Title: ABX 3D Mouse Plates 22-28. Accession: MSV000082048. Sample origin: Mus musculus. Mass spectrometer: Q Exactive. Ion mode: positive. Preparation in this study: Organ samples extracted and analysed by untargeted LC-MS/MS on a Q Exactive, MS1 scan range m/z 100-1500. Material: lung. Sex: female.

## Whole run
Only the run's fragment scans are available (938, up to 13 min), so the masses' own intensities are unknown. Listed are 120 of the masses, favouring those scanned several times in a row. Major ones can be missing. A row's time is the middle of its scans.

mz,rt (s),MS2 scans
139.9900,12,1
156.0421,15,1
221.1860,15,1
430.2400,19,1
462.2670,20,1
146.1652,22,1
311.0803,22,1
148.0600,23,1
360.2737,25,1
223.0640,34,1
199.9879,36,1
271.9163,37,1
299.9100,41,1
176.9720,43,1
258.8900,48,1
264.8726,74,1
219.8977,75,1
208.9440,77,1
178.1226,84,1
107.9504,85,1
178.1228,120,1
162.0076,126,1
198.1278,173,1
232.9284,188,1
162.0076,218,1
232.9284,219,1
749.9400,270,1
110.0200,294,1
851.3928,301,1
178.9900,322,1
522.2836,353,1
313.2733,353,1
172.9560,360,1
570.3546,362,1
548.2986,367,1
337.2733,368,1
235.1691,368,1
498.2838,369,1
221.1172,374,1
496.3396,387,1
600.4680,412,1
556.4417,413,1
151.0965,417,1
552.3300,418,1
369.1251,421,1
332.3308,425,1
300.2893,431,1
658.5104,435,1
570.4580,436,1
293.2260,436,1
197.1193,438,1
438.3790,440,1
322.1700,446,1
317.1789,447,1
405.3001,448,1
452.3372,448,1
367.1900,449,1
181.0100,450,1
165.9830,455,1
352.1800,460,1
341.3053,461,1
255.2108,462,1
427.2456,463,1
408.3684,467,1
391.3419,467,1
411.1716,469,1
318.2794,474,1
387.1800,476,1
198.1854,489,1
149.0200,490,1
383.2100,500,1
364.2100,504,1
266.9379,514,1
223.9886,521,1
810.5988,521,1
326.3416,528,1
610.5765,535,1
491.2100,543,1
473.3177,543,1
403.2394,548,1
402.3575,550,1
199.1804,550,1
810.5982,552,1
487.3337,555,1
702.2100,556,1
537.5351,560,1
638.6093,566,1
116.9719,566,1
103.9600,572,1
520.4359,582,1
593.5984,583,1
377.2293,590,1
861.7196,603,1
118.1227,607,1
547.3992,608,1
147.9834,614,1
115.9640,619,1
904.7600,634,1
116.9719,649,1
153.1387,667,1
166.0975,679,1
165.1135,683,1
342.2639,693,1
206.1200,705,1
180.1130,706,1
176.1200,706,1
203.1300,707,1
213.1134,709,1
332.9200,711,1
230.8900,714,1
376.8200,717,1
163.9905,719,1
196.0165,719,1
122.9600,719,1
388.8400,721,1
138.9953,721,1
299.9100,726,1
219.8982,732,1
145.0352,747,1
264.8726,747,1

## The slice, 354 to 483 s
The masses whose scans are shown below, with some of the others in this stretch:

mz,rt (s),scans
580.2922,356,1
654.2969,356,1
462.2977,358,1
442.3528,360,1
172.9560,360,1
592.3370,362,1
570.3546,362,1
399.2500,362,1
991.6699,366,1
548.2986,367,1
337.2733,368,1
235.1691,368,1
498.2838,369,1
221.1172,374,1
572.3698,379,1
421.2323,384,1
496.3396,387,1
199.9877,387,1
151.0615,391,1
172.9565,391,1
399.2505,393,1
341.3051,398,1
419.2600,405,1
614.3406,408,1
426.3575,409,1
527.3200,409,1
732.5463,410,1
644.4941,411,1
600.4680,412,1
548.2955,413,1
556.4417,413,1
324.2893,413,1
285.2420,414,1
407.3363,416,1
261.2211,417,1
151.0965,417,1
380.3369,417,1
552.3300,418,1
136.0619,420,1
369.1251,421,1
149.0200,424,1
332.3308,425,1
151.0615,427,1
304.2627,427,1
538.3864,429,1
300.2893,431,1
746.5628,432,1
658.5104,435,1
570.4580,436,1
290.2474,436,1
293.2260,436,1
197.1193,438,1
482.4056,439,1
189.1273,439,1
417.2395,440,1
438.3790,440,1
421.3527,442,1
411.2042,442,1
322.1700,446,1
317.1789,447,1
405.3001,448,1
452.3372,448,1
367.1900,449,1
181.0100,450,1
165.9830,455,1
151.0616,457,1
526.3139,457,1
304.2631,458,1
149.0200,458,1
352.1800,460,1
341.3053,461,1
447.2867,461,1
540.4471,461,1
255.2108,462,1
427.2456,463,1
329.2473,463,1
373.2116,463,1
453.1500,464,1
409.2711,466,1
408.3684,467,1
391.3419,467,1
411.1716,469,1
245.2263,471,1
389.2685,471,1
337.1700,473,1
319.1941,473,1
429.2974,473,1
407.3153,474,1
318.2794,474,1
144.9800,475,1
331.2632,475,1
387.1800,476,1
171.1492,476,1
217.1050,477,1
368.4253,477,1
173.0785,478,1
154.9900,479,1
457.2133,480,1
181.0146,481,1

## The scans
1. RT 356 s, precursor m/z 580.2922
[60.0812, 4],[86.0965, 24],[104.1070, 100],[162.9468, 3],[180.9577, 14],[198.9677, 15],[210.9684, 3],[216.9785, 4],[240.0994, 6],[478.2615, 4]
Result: Small ions: 104.1070 C5H14NO+, 86.0965 C5H12N+.

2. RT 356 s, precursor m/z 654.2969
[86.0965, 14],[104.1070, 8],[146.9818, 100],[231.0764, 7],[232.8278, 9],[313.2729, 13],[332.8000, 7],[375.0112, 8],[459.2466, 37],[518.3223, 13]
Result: Small ions: 104.1070 C5H14NO+, 86.0965 C5H12N+.

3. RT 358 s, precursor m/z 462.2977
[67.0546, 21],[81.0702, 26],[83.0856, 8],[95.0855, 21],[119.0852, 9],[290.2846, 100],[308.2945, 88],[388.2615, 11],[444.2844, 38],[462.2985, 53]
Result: Probably LPE O-18:3, C23H44NO6P, as [M+H]+.
Assigned peaks:
67.0546 C5H7+
81.0702 C6H9+
83.0856 C6H11+
95.0855 C7H11+
119.0852 C9H11+
290.2846 C20H36N+
308.2945 C20H38NO+
388.2615 C20H39NO4P+
462.2985 precursor

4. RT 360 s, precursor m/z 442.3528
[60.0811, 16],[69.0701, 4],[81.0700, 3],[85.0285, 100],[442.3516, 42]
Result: [M+H]+ of CAR 18:1;O, C25H47NO5 (rule-based lipid annotation).
Assigned peaks:
60.0811 C3H10N+
85.0285 C4H5O2+
442.3516 precursor

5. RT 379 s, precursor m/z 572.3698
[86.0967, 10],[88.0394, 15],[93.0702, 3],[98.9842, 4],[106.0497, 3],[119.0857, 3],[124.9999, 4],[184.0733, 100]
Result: Ion formula probably C30H55NO7P+. Likely class: Glycerophospholipids. This scan alone may not settle the call.
Assigned peaks:
86.0967 C5H12N+
88.0394 C3H6NO2+
184.0733 C5H15NO4P+

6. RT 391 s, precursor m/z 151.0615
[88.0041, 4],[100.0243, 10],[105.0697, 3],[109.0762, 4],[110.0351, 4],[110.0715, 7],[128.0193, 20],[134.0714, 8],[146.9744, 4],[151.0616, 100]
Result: Small ions: 110.0351 C4H4N3O+, 105.0697 C8H9+.

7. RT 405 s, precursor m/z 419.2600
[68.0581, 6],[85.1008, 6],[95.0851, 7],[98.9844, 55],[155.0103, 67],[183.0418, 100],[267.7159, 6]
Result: Small ions: 95.0851 C7H11+, 85.1008 C6H13+.

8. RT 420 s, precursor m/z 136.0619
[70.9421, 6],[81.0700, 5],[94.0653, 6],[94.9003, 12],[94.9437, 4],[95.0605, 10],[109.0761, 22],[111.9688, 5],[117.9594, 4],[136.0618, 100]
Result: Ion formula probably C5H6N5+. This spectrum alone may not be enough to confirm it.

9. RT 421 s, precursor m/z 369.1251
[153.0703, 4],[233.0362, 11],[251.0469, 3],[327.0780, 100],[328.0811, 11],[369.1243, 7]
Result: [M+H]+ of C21H21O4P; best candidate, uncertain: 2-Isopropylphenyl diphenyl phosphate, CC(C)c1ccccc1OP(=O)(Oc1ccccc1)Oc1ccccc1. Likely class: Organic phosphoric acids and derivatives.
Possible structures for C21H21O4P [M+H]+ (probability):
2-Isopropylphenyl diphenyl phosphate, CC(C)c1ccccc1OP(=O)(Oc1ccccc1)Oc1ccccc1 0.55
diphenyl (4-propan-2-ylphenyl) phosphate, CC(C)c1ccc(OP(=O)(Oc2ccccc2)Oc2ccccc2)cc1 0.16
something else 0.29
Assigned peaks:
233.0362 C12H10O3P+
327.0780 C18H16O4P+
369.1243 precursor

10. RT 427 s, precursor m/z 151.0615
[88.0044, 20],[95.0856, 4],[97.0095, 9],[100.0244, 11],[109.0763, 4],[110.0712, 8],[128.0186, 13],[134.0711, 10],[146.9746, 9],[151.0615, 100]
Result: Ion formula probably C6H7N4O+. This spectrum alone may not be enough to confirm it.

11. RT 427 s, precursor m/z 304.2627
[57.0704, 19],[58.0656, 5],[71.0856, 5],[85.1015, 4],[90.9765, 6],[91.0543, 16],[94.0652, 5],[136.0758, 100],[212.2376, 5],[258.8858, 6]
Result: The ion is C20H34NO+.
Assigned peaks:
57.0704 C4H9+
58.0656 C3H8N+
71.0856 C5H11+
91.0543 C7H7+
94.0652 C6H8N+
136.0758 C8H10NO+
212.2376 C14H30N+

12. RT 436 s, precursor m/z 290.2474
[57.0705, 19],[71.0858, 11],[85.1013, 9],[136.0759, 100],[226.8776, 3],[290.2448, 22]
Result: C19H32NO+; most likely C19H31NO as [M+H]+. No structure assigned.
Assigned peaks:
57.0705 C4H9+
71.0858 C5H11+
85.1013 C6H13+
136.0759 C8H10NO+
290.2448 precursor

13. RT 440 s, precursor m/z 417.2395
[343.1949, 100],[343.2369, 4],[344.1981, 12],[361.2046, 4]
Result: Ion formula probably C23H38KO4+. This ion alone may not settle the call. Some main peaks are unassigned, so the spectrum may be mixed.

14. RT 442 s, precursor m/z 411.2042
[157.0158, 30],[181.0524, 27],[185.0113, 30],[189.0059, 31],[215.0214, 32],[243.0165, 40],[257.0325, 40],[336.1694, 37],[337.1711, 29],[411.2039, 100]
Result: Likely metal adduct ion.

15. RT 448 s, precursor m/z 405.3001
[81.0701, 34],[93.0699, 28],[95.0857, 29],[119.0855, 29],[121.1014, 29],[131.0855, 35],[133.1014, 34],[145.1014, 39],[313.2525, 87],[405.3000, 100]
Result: The ion is C25H41O4+. Likely class: Glycerolipids.
Assigned peaks:
81.0701 C6H9+
93.0699 C7H9+
95.0857 C7H11+
119.0855 C9H11+
121.1014 C9H13+
131.0855 C10H11+
133.1014 C10H13+
145.1014 C11H13+
313.2525 C22H33O+
405.3000 precursor

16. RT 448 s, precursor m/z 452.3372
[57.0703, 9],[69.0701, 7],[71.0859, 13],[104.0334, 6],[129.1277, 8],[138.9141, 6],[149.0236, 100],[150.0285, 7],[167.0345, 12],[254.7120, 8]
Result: C26H46NO5+; most likely C26H42O5 as [M+NH4]+. No structure assigned. Likely class: Benzene and substituted derivatives.
Assigned peaks:
57.0703 C4H9+
69.0701 C5H9+
71.0859 C5H11+
129.1277 C8H17O+
149.0236 C8H5O3+
167.0345 C8H7O4+

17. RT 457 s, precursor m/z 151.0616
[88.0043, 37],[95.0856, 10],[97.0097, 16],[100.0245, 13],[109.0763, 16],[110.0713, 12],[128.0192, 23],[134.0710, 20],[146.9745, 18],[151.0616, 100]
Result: Not annotated.

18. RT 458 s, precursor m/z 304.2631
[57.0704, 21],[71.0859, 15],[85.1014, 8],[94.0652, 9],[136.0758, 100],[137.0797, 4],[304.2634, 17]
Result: The ion is C20H34NO+.
Possible structures for C20H33NO [M+H]+ (probability):
N-(4-dodecylphenyl)acetamide, CCCCCCCCCCCCc1ccc(NC(C)=O)cc1 0.10
something else 0.90
Assigned peaks:
57.0704 C4H9+
71.0859 C5H11+
85.1014 C6H13+
94.0652 C6H8N+
136.0758 C8H10NO+
304.2634 precursor

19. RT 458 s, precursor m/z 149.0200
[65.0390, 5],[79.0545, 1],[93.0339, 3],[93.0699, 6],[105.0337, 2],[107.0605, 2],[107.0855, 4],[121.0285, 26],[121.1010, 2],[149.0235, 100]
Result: Small ions: 93.0339 C6H5O+, 65.0390 C5H5+.

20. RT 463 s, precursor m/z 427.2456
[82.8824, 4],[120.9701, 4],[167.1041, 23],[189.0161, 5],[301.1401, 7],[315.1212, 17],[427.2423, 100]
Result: Tentative formulas, best first: C24H36NaO5+, score 0.14.

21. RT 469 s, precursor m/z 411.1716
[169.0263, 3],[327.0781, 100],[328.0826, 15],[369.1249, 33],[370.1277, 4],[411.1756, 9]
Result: C24H28O4P+; most likely C24H27O4P as [M+H]+. No structure assigned. Likely class: Organic phosphoric acids and derivatives.
Possible structures for C24H27O4P [M+H]+ (probability):
Bis(2-isopropylphenyl) phenyl phosphate, CC(C)c1ccccc1OP(=O)(Oc1ccccc1)Oc1ccccc1C(C)C 0.18
something else 0.82
Assigned peaks:
327.0781 C18H16O4P+
369.1249 C21H22O4P+
411.1756 precursor

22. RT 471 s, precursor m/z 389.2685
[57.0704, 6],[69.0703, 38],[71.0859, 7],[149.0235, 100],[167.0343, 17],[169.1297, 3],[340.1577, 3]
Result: The ion is C24H37O4+. Likely class: Benzene and substituted derivatives.
Assigned peaks:
57.0704 C4H9+
69.0703 C5H9+
71.0859 C5H11+
149.0235 C8H5O3+
167.0343 C8H7O4+

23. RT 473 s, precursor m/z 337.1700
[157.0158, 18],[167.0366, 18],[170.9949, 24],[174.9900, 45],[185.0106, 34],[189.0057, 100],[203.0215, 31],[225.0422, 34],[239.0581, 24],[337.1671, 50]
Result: Probably not a sample metabolite as such: nickel adduct ion, NiC15H35O2S+.

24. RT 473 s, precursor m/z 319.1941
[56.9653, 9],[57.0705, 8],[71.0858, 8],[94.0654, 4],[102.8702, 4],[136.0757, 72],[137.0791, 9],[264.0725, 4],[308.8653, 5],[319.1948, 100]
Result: Small ions: 94.0654 C6H8N+, 71.0858 C5H11+, 57.0705 C4H9+.

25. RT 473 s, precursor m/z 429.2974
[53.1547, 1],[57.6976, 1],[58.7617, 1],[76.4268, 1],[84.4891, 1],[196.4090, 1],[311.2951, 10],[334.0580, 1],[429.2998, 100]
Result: A weak lead: MG 22:4, C25H42O4, [M+Na]+. This ion alone may not settle the call.
Assigned peaks:
311.2951 C20H39O2+
429.2998 precursor

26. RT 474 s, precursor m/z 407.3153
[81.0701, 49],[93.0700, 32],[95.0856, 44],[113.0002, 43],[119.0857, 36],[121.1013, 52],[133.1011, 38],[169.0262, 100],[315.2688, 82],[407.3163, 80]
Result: Appears at about the same time as scan 25, and together they fit one molecule, C25H42O4, as [M+Na]+ there and [M+H]+ here. The ion is then C25H43O4+.
Assigned peaks:
81.0701 C6H9+
93.0700 C7H9+
95.0856 C7H11+
119.0857 C9H11+
121.1013 C9H13+
133.1011 C10H13+
315.2688 C22H35O+
407.3163 precursor

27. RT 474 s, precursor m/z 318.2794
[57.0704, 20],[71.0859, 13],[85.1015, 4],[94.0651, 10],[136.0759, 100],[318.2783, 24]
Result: The ion is C21H36NO+.
Assigned peaks:
57.0704 C4H9+
71.0859 C5H11+
94.0651 C6H8N+
136.0759 C8H10NO+
318.2783 precursor

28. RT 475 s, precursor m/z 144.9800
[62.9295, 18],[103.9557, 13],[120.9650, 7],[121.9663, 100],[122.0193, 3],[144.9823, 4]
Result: Likely inorganic or metal-containing ion.

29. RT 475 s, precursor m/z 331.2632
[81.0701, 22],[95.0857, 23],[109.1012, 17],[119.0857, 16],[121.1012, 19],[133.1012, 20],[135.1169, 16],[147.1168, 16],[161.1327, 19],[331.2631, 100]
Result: A weak lead: FA 22:4;O, C22H36O3, [M+H-H2O]+.
Assigned peaks:
81.0701 C6H9+
95.0857 C7H11+
109.1012 C8H13+
119.0857 C9H11+
121.1012 C9H13+
133.1012 C10H13+
135.1169 C10H15+
147.1168 C11H15+
161.1327 C12H17+
331.2631 precursor

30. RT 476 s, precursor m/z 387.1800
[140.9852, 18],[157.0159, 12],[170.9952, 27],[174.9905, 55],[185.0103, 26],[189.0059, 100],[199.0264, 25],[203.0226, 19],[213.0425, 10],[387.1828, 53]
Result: Likely metal adduct ion.

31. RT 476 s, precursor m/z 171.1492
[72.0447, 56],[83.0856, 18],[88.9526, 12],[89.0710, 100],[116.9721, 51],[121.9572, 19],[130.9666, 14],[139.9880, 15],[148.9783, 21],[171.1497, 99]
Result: C9H19N2O+; most likely C9H18N2O as [M+H]+. No structure assigned. This scan alone may not settle the call.
Possible structures for C9H18N2O [M+H]+ (probability):
3-Cyclohexyl-1,1-dimethylurea, CN(C)C(=O)NC1CCCCC1 0.42
something else 0.58
Assigned peaks:
72.0447 C3H6NO+
83.0856 C6H11+
89.0710 C3H9N2O+
171.1497 precursor

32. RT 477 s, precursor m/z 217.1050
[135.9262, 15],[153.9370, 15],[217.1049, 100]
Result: Likely inorganic or metal-containing ion. This scan alone may not settle the call.

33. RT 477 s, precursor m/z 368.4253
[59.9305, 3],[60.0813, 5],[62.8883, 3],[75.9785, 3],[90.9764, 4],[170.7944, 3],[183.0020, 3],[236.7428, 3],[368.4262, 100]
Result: Ion formula probably C25H54N+.

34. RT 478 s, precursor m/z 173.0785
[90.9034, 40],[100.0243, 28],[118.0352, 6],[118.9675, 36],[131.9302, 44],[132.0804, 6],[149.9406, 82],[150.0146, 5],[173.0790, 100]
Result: Likely inorganic or metal-containing ion.

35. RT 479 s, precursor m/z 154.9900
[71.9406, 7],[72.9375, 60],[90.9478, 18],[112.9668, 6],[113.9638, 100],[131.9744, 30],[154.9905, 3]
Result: Likely inorganic or metal-containing ion.

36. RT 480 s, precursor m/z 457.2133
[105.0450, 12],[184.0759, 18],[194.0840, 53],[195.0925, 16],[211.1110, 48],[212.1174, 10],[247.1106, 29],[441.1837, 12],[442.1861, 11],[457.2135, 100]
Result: Small ions: 105.0450 C6H5N2+.

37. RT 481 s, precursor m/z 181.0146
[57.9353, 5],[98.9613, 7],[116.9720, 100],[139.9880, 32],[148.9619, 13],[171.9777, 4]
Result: Likely inorganic or metal-containing ion.

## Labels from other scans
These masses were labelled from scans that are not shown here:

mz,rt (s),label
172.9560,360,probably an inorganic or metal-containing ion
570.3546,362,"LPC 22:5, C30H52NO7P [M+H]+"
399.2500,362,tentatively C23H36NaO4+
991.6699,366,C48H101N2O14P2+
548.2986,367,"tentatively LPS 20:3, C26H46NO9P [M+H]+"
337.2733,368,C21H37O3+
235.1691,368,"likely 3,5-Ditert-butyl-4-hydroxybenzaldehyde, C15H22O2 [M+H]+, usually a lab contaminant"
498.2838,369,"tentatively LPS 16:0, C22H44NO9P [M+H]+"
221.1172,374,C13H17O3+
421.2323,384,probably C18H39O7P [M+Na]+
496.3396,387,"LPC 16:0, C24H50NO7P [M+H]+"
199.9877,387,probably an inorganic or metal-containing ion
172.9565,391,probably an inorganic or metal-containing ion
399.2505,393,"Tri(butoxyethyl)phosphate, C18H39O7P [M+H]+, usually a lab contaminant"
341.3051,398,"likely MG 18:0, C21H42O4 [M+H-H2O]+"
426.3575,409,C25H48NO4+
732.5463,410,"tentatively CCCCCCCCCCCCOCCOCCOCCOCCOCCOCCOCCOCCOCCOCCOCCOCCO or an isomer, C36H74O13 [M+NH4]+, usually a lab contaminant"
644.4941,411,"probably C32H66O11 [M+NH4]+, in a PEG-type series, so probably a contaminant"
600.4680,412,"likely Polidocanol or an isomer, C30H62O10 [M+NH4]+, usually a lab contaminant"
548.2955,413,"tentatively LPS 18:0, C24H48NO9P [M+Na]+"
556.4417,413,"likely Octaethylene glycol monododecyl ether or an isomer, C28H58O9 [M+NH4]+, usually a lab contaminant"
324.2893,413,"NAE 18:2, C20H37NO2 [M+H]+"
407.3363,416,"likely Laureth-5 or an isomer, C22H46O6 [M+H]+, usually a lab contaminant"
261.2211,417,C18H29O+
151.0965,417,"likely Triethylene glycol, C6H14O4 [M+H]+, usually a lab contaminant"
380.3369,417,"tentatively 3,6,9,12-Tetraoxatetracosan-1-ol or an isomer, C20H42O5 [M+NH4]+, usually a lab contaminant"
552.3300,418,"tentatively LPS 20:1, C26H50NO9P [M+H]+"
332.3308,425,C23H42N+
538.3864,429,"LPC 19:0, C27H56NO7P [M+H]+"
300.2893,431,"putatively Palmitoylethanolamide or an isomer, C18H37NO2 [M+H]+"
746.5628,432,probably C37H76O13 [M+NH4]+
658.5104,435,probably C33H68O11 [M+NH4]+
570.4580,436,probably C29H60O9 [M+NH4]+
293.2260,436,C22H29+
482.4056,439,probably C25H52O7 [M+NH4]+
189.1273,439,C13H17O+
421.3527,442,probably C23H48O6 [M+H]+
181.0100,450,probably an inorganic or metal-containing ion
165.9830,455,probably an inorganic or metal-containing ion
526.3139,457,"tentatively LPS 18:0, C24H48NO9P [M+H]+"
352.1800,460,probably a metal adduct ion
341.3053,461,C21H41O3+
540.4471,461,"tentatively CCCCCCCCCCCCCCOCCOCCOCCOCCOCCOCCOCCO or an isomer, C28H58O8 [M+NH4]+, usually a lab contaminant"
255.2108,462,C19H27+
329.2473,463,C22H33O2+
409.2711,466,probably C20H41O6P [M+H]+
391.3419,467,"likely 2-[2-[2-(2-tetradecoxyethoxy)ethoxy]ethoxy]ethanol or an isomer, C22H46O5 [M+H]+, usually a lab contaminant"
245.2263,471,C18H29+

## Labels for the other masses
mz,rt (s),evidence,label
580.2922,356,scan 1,no label
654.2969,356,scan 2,no label
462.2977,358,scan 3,"likely LPE O-18:3, C23H44NO6P [M+H]+"
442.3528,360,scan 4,"CAR 18:1;O, C25H47NO5 [M+H]+"
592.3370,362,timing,probably [M+Na]+ of the molecule that gives 570.3546 (LPC 22:5)
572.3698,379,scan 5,tentatively C30H55NO7P+
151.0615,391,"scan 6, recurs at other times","no label (perhaps background, or a peak's tail)"
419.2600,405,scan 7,no label
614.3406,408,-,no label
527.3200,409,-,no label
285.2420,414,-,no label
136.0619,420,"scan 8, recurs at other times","tentatively C5H6N5+ (perhaps background, or a peak's tail)"
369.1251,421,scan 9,"tentatively 2-Isopropylphenyl diphenyl phosphate, C21H21O4P [M+H]+, usually a lab contaminant"
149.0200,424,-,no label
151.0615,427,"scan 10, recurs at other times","tentatively C6H7N4O+ (perhaps background, or a peak's tail)"
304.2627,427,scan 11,C20H34NO+
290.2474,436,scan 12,probably C19H31NO [M+H]+
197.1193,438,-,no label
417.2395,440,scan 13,tentatively C23H38KO4+ (the spectrum may be mixed)
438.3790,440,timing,probably [M+NH4]+ of the molecule that gives 421.3527 (C23H48O6)
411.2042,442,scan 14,probably a metal adduct ion
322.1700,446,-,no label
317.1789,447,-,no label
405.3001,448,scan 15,C25H41O4+
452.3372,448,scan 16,probably C26H42O5 [M+NH4]+
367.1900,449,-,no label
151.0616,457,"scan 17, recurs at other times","no label (perhaps background, or a peak's tail)"
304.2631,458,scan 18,C20H34NO+
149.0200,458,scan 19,no label
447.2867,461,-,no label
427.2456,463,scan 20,no label
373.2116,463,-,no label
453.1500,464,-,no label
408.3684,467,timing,"probably [M+NH4]+ of the molecule that gives 391.3419 (C22H46O5), usually a lab contaminant"
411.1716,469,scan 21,probably C24H27O4P [M+H]+
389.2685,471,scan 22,C24H37O4+
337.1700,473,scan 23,probably a nickel adduct ion
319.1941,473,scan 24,no label
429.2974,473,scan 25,"tentatively MG 22:4, C25H42O4 [M+Na]+"
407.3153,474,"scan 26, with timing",probably [M+H]+ of the molecule that gives 429.2974 (tentatively MG 22:4)
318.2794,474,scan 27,C21H36NO+
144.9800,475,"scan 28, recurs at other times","probably an inorganic or metal-containing ion (perhaps background, or a peak's tail)"
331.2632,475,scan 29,"tentatively FA 22:4;O, C22H36O3 [M+H-H2O]+"
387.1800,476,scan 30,probably a metal adduct ion
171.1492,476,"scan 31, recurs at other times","probably C9H18N2O [M+H]+ (perhaps background, or a peak's tail)"
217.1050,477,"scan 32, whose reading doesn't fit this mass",no label
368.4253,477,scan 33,tentatively C25H54N+
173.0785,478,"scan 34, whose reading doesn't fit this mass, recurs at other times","no label (perhaps background, or a peak's tail)"
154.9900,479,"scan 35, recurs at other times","probably an inorganic or metal-containing ion (perhaps background, or a peak's tail)"
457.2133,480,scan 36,no label
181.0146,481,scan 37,probably an inorganic or metal-containing ion

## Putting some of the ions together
- At 362 s, 2 masses probably come from one molecule, LPC 22:5 (C30H52NO7P): 570.3546 [M+H]+ and 592.3370 [M+Na]+.
- At 442 s, 2 masses probably come from one molecule, C23H48O6: 421.3527 [M+H]+ and 438.3790 [M+NH4]+.
- At 467 s, 2 masses probably come from one molecule, likely 2-[2-[2-(2-tetradecoxyethoxy)ethoxy]ethoxy]ethanol or an isomer (C22H46O5), usually a lab contaminant: 391.3419 [M+H]+ and 408.3684 [M+NH4]+.
- At 473 s, 2 masses probably come from one molecule, tentatively MG 22:4 (C25H42O4): 429.2974 [M+Na]+ and 407.3153 [M+H]+.